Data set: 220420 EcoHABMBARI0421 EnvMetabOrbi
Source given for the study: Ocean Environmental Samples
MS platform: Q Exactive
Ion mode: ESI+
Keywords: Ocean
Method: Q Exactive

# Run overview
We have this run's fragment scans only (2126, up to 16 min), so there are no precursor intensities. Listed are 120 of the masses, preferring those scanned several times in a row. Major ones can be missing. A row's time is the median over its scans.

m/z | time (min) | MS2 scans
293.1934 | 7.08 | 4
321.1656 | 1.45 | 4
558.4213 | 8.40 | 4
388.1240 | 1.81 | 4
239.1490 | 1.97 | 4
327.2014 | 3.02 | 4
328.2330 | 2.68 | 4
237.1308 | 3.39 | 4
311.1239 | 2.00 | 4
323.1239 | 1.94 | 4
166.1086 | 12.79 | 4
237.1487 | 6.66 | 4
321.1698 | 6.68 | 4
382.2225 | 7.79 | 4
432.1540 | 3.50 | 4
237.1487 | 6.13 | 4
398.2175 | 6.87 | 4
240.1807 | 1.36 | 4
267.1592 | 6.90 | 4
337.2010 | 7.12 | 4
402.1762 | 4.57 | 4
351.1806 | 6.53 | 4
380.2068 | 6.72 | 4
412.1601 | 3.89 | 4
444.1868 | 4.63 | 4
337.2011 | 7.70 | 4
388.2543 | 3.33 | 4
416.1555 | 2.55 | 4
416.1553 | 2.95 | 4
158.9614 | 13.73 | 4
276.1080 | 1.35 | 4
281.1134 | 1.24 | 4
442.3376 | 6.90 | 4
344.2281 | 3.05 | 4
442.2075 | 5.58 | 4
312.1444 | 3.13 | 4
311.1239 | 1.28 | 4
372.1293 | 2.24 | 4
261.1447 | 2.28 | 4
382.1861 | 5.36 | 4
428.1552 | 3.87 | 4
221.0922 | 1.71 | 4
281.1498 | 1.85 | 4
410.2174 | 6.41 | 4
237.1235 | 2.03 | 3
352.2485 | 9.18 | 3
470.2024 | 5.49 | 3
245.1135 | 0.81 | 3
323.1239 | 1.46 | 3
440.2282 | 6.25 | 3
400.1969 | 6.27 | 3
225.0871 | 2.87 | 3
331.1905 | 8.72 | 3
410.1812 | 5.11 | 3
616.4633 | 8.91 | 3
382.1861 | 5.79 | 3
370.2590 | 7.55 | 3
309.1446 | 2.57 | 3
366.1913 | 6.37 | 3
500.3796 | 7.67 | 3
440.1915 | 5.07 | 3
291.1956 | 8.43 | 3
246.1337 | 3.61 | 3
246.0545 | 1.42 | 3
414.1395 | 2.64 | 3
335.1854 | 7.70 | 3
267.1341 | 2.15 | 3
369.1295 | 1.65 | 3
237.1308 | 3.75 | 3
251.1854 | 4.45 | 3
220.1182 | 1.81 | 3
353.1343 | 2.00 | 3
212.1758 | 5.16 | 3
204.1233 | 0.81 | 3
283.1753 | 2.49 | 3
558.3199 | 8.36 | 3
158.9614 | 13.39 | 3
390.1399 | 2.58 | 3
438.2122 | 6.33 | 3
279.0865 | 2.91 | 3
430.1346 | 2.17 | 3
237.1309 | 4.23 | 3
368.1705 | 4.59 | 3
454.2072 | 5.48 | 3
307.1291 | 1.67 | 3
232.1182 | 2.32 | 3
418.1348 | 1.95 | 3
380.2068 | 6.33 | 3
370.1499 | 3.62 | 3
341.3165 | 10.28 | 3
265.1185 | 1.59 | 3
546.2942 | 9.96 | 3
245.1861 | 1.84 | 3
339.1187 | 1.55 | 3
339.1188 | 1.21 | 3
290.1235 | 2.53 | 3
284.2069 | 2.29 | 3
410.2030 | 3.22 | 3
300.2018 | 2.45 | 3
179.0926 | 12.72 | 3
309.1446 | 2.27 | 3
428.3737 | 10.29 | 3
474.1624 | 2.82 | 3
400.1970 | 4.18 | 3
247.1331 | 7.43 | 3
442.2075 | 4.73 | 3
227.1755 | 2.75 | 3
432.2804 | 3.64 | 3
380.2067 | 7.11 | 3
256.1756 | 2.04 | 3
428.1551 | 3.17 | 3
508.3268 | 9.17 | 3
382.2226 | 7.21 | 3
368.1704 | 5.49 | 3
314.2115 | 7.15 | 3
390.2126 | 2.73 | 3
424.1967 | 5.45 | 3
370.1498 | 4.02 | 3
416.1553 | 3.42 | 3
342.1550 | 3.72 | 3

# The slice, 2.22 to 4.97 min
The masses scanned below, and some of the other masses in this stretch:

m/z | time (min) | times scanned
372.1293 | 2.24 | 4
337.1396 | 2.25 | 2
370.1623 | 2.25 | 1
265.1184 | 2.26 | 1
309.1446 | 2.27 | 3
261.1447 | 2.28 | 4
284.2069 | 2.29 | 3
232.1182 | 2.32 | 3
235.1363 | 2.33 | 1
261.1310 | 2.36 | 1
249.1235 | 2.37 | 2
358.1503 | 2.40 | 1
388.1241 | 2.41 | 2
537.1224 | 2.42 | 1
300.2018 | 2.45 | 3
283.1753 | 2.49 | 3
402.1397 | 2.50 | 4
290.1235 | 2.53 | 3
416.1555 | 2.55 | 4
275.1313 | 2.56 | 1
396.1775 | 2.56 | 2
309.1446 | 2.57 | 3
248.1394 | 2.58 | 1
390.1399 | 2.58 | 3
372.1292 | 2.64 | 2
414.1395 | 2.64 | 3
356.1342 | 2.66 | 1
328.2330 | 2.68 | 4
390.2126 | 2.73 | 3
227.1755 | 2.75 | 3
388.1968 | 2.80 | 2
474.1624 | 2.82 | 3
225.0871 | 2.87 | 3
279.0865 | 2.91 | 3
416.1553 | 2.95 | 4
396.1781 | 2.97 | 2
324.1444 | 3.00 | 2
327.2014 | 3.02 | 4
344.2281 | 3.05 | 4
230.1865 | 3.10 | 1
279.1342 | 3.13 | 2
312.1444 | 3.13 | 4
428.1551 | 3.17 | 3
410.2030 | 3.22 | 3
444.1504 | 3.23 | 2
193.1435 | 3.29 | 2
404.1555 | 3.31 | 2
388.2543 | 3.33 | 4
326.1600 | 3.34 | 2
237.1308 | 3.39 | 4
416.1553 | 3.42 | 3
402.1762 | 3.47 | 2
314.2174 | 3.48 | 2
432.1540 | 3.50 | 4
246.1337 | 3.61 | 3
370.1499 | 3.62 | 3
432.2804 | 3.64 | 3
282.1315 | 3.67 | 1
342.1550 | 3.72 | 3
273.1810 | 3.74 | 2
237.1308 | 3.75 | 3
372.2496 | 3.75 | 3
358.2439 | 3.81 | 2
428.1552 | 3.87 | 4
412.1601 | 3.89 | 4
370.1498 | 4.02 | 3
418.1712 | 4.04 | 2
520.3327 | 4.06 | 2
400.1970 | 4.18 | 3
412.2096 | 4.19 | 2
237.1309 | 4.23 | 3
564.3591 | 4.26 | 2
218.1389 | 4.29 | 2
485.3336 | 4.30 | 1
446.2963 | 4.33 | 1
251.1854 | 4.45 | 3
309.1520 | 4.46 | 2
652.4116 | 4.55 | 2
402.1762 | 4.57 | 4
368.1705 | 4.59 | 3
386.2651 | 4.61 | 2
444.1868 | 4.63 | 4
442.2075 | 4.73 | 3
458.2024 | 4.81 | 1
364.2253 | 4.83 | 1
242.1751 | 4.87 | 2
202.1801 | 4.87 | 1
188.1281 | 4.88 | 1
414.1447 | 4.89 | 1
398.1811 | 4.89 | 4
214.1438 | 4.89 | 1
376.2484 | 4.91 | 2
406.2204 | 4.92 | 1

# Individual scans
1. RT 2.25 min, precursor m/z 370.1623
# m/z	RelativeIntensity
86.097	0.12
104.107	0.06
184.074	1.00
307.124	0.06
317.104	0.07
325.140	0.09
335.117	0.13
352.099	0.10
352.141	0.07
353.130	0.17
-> Tentatively the lipid LPC 6:1;O (C14H28NO8P, [M+H]+).
Assigned peaks:
  86.097 C5H12N+
  104.107 C5H14NO+
  184.074 C5H15NO4P+ loss of C9H14O4

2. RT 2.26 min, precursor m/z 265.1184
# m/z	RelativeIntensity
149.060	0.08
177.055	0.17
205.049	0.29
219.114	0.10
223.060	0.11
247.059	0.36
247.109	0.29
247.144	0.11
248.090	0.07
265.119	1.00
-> Best ion formula, uncertain: C13H17N2O4+.
Assigned peaks:
  149.060 C9H9O2+ loss of C4H8N2O2
  177.055 C10H9O3+ loss of C3H8N2O
  205.049 C11H9O4+ loss of C2H8N2
  219.114 C12H15N2O2+ loss of CH2O2
  247.109 C13H15N2O3+ loss of H2O
  265.119 C13H17N2O4+ precursor

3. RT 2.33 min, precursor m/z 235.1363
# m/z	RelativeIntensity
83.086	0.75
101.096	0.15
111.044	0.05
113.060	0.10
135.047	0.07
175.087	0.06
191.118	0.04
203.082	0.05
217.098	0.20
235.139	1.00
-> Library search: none. Formula candidates: C11H23O3S+, score 0.52. If right, neutral C11H22O3S, [M+H]+. Under C11H23O3S+: assigned ions: 135.047 C5H11O2S+, 113.060 C6H9O2+, 111.044 C6H7O2+, 101.096 C6H13O+, 83.086 C6H11+.

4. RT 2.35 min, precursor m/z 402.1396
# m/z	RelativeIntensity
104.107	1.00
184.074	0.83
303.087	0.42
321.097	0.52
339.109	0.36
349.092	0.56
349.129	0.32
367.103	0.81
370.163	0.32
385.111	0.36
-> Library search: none. Formula candidates: C17H24NO10+, score 0.85. Under C17H24NO10+: peaks explained: 367.103 C17H19O9+, 349.092 C17H17O8+, 339.109 C16H19O8+, 321.097 C16H17O7+, 303.087 C16H15O6+. Mass differences fit H2O + NH3 to 367.103.

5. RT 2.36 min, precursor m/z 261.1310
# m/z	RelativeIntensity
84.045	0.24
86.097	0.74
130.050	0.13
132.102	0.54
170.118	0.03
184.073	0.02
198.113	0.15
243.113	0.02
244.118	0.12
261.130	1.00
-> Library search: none. No formula scored well. Small ions: 132.102 C6H14NO2+, 86.097 C5H12N+, 84.045 C4H6NO+. Often a marker: 84.045 (glutamate or glutamine fragment); isomers are possible.

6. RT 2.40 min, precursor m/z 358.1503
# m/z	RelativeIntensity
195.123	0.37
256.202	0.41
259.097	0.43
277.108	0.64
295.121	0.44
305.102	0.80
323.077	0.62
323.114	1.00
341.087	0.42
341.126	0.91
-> Ion C16H24NO8+, likely [M+NH4]+ of C16H20O8; structure open.
Assigned peaks:
  195.123 C8H19O5+ loss of C8H5NO3
  259.097 C15H15O4+
  277.108 C15H17O5+
  305.102 C16H17O6+ loss of 2 H2O + NH3

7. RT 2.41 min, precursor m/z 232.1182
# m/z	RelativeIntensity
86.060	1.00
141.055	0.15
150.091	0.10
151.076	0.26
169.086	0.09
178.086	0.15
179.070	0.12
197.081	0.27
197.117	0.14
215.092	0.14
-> Ion C10H18NO5+, likely [M+H]+ of C10H17NO5; structure open. A better scan would help confirm this.
Assigned peaks:
  86.060 C4H8NO+ loss of C6H10O4
  141.055 C7H9O3+ loss of C3H9NO2
  150.091 C9H12NO+
  151.076 C9H11O2+
  169.086 C9H13O3+ loss of CH5NO2
  178.086 C10H12NO2+ loss of 3 H2O
  179.070 C10H11O3+ loss of 2 H2O + NH3
  197.081 C10H13O4+ loss of H2O + NH3
  215.092 C10H15O5+ loss of NH3

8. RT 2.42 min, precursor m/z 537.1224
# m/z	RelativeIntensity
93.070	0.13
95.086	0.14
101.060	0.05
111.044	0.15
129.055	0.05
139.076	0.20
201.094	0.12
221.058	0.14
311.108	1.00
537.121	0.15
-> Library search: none. No formula scored well. Small ions: 139.076 C8H11O2+, 129.055 C6H9O3+, 111.044 C6H7O2+, 101.060 C5H9O2+, 95.086 C7H11+, 93.070 C7H9+.

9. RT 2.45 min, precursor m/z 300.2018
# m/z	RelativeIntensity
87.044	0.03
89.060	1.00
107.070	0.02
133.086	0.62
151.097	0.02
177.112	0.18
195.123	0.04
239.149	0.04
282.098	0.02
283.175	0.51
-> C12H26O7, seen as [M+NH4]+; assigned to Hexaethylene glycol, OCCOCCOCCOCCOCCOCCO. Class: Organooxygen compounds.
Ranked candidates for C12H26O7 [M+NH4]+:
  Hexaethylene glycol, OCCOCCOCCOCCOCCOCCO, p=0.95
  something else, p=0.05
Assigned peaks:
  89.060 C4H9O2+
  133.086 C6H13O3+
  283.175 C12H27O7+ loss of NH3

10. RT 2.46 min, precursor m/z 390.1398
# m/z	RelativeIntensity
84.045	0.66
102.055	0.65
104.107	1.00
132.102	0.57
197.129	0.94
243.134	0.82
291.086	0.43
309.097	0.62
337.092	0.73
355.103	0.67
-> Best ion formula, uncertain: C16H24NO10+.
Assigned peaks:
  291.086 C15H15O6+
  309.097 C15H17O7+
  337.092 C16H17O8+ loss of 2 H2O + NH3
  355.103 C16H19O9+ loss of H2O + NH3

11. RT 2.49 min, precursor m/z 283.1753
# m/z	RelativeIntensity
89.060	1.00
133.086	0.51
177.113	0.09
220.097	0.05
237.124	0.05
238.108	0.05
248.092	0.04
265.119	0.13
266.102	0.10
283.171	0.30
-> Comes out with scan 9, and together they fit one molecule, C12H26O7, as [M+NH4]+ there and [M+H]+ here. [M+H]+ of C12H26O7, probably Hexaethylene glycol, OCCOCCOCCOCCOCCOCCO.
Ranked candidates for C12H26O7 [M+H]+:
  Hexaethylene glycol, OCCOCCOCCOCCOCCOCCO, p=0.82
  something else, p=0.18
Assigned peaks:
  89.060 C4H9O2+ loss of C8H18O5
  133.086 C6H13O3+ loss of C6H14O4
  177.113 C8H17O4+ loss of C4H10O3

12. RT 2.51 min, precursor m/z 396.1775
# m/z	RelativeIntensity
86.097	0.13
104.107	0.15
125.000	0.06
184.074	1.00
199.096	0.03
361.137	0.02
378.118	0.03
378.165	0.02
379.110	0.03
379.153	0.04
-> Tentatively the lipid LPC 8:2;O (C16H30NO8P, [M+H]+).
Assigned peaks:
  86.097 C5H12N+
  104.107 C5H14NO+
  125.000 C2H6O4P+
  184.074 C5H15NO4P+

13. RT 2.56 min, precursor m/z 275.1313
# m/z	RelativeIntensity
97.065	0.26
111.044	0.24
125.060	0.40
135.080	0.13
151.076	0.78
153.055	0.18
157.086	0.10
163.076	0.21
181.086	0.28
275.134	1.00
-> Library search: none. Formula candidates: C13H23O4S+, score 0.77. If right, neutral C13H22O4S, [M+H]+. Under C13H23O4S+: fragments: 181.086 C10H13O3+, 163.076 C10H11O2+, 157.086 C8H13O3+, 153.055 C8H9O3+, 151.076 C9H11O2+, 135.080 C9H11O+, 125.060 C7H9O2+, 111.044 C6H7O2+, 97.065 C6H9O+.

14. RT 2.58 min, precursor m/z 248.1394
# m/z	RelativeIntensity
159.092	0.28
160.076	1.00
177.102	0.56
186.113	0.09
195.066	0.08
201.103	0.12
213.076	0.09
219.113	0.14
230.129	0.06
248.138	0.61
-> Tentatively 3-amino-N-[2-(5-hydroxy-1H-indol-3-yl)ethyl]propanamide, NCCC(=O)NCCc1c[nH]c2ccc(O)cc12 or a related isomer (C13H17N3O2, [M+H]+). Class: Indoles and derivatives.
Ranked candidates for C13H17N3O2 [M+H]+:
  3-amino-N-[2-(5-hydroxy-1H-indol-3-yl)ethyl]propanamide, NCCC(=O)NCCc1c[nH]c2ccc(O)cc12, p=0.33
  something else, p=0.67
Assigned peaks:
  159.092 C10H11N2+ loss of C3H7NO2
  160.076 C10H10NO+ loss of C3H8N2O
  177.102 C10H13N2O+ loss of C3H5NO
  201.103 C12H13N2O+ loss of CH5NO
  219.113 C12H15N2O2+ loss of CH3N
  230.129 C13H16N3O+ loss of H2O
  248.138 C13H18N3O2+ precursor

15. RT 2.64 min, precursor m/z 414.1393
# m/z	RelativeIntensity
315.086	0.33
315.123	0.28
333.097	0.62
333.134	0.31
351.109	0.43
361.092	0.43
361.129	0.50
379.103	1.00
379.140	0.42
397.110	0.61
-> Ion C18H24NO10+, likely [M+NH4]+ of C18H20O10; structure open.
Assigned peaks:
  315.086 C17H15O6+
  333.097 C17H17O7+
  361.092 C18H17O8+ loss of 2 H2O + NH3
  379.103 C18H19O9+ loss of H2O + NH3

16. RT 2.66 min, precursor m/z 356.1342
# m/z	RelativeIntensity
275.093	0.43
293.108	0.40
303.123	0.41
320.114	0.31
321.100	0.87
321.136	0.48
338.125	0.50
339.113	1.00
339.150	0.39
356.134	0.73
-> Composition C16H22NO8+; not identified further. A better scan would help confirm this.

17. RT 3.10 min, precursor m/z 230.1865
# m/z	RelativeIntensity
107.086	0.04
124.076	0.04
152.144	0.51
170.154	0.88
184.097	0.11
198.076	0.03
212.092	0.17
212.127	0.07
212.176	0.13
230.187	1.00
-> Ion C11H24N3O2+, likely [M+H]+ of C11H23N3O2; structure open.
Assigned peaks:
  107.086 C8H11+
  124.076 C7H10NO+
  152.144 C10H18N+ loss of CH6N2O2
  170.154 C10H20NO+ loss of CH4N2O
  212.176 C11H22N3O+ loss of H2O
  230.187 C11H24N3O2+ precursor

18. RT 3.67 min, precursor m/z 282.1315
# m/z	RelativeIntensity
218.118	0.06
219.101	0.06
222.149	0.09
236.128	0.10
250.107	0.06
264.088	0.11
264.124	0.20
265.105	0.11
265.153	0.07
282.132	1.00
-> Composition C12H21NNaO5+; not identified further. Another ion of the same compound would help confirm this.

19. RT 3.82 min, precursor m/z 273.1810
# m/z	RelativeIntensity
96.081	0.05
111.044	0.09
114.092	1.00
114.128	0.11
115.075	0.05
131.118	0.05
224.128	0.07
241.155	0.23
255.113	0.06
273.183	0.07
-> Ion C13H25N2O4+, likely [M+H]+ of C13H24N2O4; structure open. Class: Fatty Acyls.
Ranked candidates for C13H24N2O4 [M+H]+:
  NC(=O)CCCCCNC(=O)CCCCCC(=O)O (in silico), p=0.07
  COC(=O)CCCCC(=O)NCCCCCC(N)=O (in silico), p=0.05
  something else, p=0.88
Assigned peaks:
  96.081 C6H10N+ loss of C7H15NO4
  111.044 C6H7O2+ loss of C7H18N2O2
  114.092 C6H12NO+ loss of C7H13NO3
  114.128 C7H16N+ loss of C6H9NO4
  115.075 C6H11O2+ loss of C7H14N2O2
  131.118 C6H15N2O+ loss of C7H10O3
  224.128 C12H18NO3+
  241.155 C12H21N2O3+ loss of CH4O
  273.183 C13H25N2O4+ precursor

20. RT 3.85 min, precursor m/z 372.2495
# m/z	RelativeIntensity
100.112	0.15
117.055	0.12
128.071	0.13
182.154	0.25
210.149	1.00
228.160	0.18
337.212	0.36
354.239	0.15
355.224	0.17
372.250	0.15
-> Composition C18H34N3O5+; not identified further.
Assigned peaks:
  100.112 C6H14N+
  117.055 C5H9O3+
  128.071 C6H10NO2+
  182.154 C11H20NO+ loss of C7H14N2O4
  210.149 C12H20NO2+ loss of C6H14N2O3
  228.160 C12H22NO3+ loss of C6H12N2O2
  337.212 C18H29N2O4+ loss of H2O + NH3
  354.239 C18H32N3O4+ loss of H2O
  372.250 C18H34N3O5+ precursor

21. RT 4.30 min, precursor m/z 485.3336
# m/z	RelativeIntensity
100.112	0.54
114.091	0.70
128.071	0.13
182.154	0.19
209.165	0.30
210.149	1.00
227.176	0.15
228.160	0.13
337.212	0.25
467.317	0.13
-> Composition C24H45N4O6+; not identified further.
Assigned peaks:
  100.112 C6H14N+
  114.091 C6H12NO+
  128.071 C6H10NO2+
  182.154 C11H20NO+
  209.165 C12H21N2O+
  210.149 C12H20NO2+
  227.176 C12H23N2O2+
  228.160 C12H22NO3+
  337.212 C18H29N2O4+ loss of C6H16N2O2

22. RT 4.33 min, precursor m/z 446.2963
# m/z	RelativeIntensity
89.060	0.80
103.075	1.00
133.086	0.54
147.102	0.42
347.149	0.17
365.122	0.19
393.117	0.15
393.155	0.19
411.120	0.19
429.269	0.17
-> Ion C19H44NO10+, likely [M+NH4]+ of C19H40O10; structure open. Class: Organooxygen compounds.
Ranked candidates for C19H40O10 [M+NH4]+:
  nonaethylene glycol monomethyl ether, COCCOCCOCCOCCOCCOCCOCCOCCOCCO, p=0.25
  something else, p=0.75
Assigned peaks:
  89.060 C4H9O2+
  103.075 C5H11O2+
  133.086 C6H13O3+
  147.102 C7H15O3+
  429.269 C19H41O10+ loss of NH3

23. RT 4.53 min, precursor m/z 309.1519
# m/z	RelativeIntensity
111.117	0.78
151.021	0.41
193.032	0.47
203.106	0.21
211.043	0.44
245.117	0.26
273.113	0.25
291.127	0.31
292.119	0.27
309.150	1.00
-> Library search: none. Formula candidates: C17H25O3S+, score 0.23. Small ions: 111.117 C8H15+.

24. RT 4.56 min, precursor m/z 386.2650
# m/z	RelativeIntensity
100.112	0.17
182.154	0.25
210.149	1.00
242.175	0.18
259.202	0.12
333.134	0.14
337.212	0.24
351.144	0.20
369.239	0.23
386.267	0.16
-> Ion C19H36N3O5+, likely [M+H]+ of C19H35N3O5; structure open.
Assigned peaks:
  100.112 C6H14N+
  182.154 C11H20NO+
  210.149 C12H20NO2+ loss of C7H16N2O3
  242.175 C13H24NO3+ loss of C6H12N2O2
  259.202 C13H27N2O3+ loss of C6H9NO2
  337.212 C18H29N2O4+
  369.239 C19H33N2O5+ loss of NH3
  386.267 C19H36N3O5+ precursor

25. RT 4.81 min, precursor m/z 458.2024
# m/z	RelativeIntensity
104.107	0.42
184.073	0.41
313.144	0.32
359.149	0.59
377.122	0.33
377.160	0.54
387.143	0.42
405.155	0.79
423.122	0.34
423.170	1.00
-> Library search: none. No formula scored well. Small ions: 104.107 C5H14NO+. Often a marker: 104.107 (choline); isomers are possible.

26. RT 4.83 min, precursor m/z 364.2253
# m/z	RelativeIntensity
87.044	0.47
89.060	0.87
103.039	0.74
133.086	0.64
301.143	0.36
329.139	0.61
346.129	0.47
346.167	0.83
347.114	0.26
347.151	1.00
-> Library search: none. No formula scored well. Small ions: 133.086 C6H13O3+, 103.039 C4H7O3+, 89.060 C4H9O2+, 87.044 C4H7O2+. Often a marker: 133.086 (polyethylene glycol unit), 89.060 (polyethylene glycol unit); isomers are possible.

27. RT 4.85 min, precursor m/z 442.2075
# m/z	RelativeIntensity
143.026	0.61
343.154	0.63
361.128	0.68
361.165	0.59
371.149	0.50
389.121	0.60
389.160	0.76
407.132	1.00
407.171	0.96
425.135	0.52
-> Composition C21H32NO9+; not identified further.
Assigned peaks:
  343.154 C20H23O5+
  361.128 C19H21O7+
  361.165 C20H25O6+
  371.149 C21H23O6+
  389.160 C21H25O7+ loss of 2 H2O + NH3
  407.171 C21H27O8+ loss of H2O + NH3

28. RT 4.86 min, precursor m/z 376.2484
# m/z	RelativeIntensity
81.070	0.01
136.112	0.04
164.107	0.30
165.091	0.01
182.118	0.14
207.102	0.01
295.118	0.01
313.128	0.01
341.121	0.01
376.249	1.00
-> Composition C22H34NO4+; not identified further.
Assigned peaks:
  136.112 C9H14N+
  164.107 C10H14NO+
  182.118 C10H16NO2+ loss of C12H18O2
  376.249 C22H34NO4+ precursor

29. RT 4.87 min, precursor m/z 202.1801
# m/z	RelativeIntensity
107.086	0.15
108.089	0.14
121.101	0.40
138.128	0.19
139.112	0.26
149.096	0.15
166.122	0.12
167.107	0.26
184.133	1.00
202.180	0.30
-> Ion C11H24NO2+, likely [M+H]+ of C11H23NO2; structure open. Some main peaks are unassigned, so the spectrum may be mixed.

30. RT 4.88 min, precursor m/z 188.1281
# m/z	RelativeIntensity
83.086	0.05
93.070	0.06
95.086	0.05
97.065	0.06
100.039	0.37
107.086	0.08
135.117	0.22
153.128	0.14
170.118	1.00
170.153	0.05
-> Ion C9H18NO3+, likely [M+H]+ of C9H17NO3; structure open.
Assigned peaks:
  83.086 C6H11+ loss of C3H7NO3
  93.070 C7H9+
  95.086 C7H11+ loss of C2H7NO3
  97.065 C6H9O+ loss of C3H9NO2
  100.039 C4H6NO2+ loss of C5H12O
  107.086 C8H11+
  170.118 C9H16NO2+ loss of H2O

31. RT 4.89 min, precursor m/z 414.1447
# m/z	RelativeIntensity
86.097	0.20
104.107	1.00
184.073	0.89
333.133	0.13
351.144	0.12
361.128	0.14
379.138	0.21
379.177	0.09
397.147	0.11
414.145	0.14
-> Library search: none. Formula candidates: C15H30NO8P2+, score 0.10. Small ions: 104.107 C5H14NO+, 86.097 C5H12N+. Often a marker: 104.107 (choline); isomers are possible.

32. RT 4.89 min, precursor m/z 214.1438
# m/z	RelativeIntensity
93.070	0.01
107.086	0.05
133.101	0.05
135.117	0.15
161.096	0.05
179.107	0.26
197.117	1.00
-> [M+NH4]+ of C11H16O3, probably Loliolide, CC1(C)CC(O)CC2(C)OC(=O)C=C12.
Ranked candidates for C11H16O3 [M+NH4]+:
  Loliolide, CC1(C)CC(O)CC2(C)OC(=O)C=C12, p=0.77
  8-hydroxy-5,5-dimethyl-4-oxatricyclo[5.2.1.02,6]decan-3-one, CC1(C)OC(=O)C2C3CC(O)C(C3)C21, p=0.07
  something else, p=0.16
Assigned peaks:
  107.086 C8H11+ loss of C3H9NO3
  133.101 C10H13+
  135.117 C10H15+ loss of CH5NO3
  161.096 C11H13O+ loss of 2 H2O + NH3
  179.107 C11H15O2+ loss of H2O + NH3
  197.117 C11H17O3+ loss of NH3

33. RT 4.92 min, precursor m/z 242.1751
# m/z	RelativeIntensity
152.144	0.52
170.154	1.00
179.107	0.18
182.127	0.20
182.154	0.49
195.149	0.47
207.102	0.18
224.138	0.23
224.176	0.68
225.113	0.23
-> Best ion formula, uncertain: C13H24NO3+.
Assigned peaks:
  152.144 C10H18N+ loss of C3H6O3
  170.154 C10H20NO+ loss of C3H4O2
  179.107 C11H15O2+
  182.154 C11H20NO+ loss of C2H4O2

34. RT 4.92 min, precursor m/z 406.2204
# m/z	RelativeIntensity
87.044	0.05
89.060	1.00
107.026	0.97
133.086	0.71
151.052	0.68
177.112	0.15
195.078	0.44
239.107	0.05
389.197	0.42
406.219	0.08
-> [M+NH4]+ of C16H33ClO8; best candidate, uncertain: OCCOCCOCCOCCOCCOCCOCCOCCCl. Class: Organooxygen compounds.
Ranked candidates for C16H33ClO8 [M+NH4]+:
  OCCOCCOCCOCCOCCOCCOCCOCCCl, p=0.68
  something else, p=0.32
Assigned peaks:
  87.044 C4H7O2+
  89.060 C4H9O2+
  107.026 C4H8ClO+
  133.086 C6H13O3+
  151.052 C6H12ClO2+
  177.112 C8H17O4+
  195.078 C8H16ClO3+
  406.219 C16H37ClNO8+ precursor

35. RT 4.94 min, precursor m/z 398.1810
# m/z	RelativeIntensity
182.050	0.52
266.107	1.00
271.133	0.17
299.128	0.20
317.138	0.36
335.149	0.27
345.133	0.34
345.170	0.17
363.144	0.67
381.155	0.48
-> Ion C19H28NO8+, likely [M+NH4]+ of C19H24O8; structure open.
Assigned peaks:
  271.133 C17H19O3+
  299.128 C18H19O4+
  317.138 C18H21O5+
  335.149 C18H23O6+ loss of CH5NO2
  345.133 C19H21O6+ loss of 2 H2O + NH3
  363.144 C19H23O7+ loss of H2O + NH3
  381.155 C19H25O8+ loss of NH3

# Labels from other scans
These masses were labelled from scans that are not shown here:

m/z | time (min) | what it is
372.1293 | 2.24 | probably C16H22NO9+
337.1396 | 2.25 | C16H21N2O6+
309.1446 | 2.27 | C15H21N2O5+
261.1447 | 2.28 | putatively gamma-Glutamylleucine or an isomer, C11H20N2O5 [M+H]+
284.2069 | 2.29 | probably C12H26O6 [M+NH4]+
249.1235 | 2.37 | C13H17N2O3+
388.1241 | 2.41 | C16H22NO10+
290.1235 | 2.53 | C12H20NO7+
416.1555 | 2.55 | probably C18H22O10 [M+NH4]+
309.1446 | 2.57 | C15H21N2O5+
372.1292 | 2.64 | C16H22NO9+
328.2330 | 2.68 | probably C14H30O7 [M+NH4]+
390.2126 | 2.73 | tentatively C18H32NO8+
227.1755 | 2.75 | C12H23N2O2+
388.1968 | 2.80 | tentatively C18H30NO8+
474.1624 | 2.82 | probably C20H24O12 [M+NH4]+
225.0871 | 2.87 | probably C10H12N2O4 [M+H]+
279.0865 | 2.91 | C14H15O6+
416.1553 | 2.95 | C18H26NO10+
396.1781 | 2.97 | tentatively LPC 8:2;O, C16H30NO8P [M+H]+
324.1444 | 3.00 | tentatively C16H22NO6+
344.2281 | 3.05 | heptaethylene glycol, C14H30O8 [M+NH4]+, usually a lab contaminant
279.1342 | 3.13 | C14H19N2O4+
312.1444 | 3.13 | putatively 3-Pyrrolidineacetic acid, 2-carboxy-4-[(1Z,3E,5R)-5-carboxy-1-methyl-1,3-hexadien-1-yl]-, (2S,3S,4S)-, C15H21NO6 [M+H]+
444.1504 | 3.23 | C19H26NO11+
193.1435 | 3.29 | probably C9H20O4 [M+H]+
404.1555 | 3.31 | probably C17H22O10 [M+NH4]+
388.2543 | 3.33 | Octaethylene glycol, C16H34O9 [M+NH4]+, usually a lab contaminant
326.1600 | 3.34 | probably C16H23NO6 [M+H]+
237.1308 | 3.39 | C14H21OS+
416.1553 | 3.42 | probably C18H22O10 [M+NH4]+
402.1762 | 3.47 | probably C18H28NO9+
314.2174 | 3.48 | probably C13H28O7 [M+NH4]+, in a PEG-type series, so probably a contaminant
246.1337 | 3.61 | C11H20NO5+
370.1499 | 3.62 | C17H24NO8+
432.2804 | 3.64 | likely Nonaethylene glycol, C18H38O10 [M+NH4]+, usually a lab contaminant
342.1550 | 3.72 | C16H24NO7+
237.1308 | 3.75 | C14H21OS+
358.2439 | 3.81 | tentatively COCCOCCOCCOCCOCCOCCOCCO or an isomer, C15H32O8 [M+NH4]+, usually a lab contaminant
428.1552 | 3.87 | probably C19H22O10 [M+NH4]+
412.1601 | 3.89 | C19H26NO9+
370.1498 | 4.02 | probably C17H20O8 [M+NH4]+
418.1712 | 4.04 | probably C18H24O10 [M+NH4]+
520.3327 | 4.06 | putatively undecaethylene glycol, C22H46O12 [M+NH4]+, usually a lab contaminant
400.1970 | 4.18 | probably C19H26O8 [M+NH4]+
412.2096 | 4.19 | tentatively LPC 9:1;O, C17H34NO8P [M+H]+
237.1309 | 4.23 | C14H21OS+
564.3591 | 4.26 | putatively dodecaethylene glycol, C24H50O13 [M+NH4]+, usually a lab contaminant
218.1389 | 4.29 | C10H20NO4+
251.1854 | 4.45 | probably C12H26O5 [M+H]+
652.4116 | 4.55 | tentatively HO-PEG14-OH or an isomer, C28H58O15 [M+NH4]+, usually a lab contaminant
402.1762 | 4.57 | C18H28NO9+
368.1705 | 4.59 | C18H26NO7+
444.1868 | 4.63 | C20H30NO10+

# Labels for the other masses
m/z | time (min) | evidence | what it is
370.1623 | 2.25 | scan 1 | tentatively LPC 6:1;O, C14H28NO8P [M+H]+
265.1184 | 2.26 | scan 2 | tentatively C13H17N2O4+
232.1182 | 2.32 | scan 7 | probably C10H17NO5 [M+H]+
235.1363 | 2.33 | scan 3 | unknown
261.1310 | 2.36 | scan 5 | unknown
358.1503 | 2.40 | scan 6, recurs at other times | probably C16H20O8 [M+NH4]+ (perhaps background, or a peak's tail)
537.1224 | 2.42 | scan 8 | unknown
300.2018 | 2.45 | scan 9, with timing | probably [M+NH4]+ of the molecule that gives 283.1753 (likely Hexaethylene glycol), usually a lab contaminant
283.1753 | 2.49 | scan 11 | likely Hexaethylene glycol, C12H26O7 [M+H]+, usually a lab contaminant
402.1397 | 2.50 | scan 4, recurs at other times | unknown (perhaps background, or a peak's tail)
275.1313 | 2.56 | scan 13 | unknown
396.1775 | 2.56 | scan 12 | tentatively LPC 8:2;O, C16H30NO8P [M+H]+
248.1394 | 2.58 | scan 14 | tentatively 3-amino-N-[2-(5-hydroxy-1H-indol-3-yl)ethyl]propanamide or an isomer, C13H17N3O2 [M+H]+
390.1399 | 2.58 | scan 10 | tentatively C16H24NO10+
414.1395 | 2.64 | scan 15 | probably C18H20O10 [M+NH4]+
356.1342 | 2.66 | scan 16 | probably C16H22NO8+
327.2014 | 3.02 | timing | probably [M+H]+ of the molecule that gives 344.2281 (heptaethylene glycol), usually a lab contaminant
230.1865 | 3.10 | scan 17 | probably C11H23N3O2 [M+H]+
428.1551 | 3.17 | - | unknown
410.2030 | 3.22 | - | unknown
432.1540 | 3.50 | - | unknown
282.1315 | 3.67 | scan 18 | probably C12H21NNaO5+
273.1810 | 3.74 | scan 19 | probably C13H24N2O4 [M+H]+
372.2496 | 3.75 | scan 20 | C18H34N3O5+
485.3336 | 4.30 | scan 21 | C24H45N4O6+
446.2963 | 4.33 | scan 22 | probably C19H40O10 [M+NH4]+, in a PEG-type series, so probably a contaminant
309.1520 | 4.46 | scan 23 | unknown
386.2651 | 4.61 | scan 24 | probably C19H35N3O5 [M+H]+
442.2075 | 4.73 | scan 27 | C21H32NO9+
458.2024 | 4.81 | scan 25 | unknown
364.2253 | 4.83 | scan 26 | unknown
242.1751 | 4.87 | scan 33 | tentatively C13H24NO3+
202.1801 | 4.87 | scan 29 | probably C11H23NO2 [M+H]+ (the spectrum may be mixed)
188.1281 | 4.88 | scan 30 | probably C9H17NO3 [M+H]+
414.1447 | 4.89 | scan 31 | unknown
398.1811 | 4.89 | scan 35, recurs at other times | probably C19H24O8 [M+NH4]+ (perhaps background, or a peak's tail)
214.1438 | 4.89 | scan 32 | likely Loliolide, C11H16O3 [M+NH4]+
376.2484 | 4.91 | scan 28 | C22H34NO4+
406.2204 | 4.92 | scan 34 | tentatively OCCOCCOCCOCCOCCOCCOCCOCCCl, C16H33ClO8 [M+NH4]+, usually a lab contaminant

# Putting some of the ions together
- At 2.49 min, 2 masses probably come from one molecule, likely Hexaethylene glycol (C12H26O7), usually a lab contaminant: 283.1753 [M+H]+ and 300.2018 [M+NH4]+.
- At 3.05 min, 2 masses probably come from one molecule, heptaethylene glycol (C14H30O8), usually a lab contaminant: 344.2281 [M+NH4]+ and 327.2014 [M+H]+.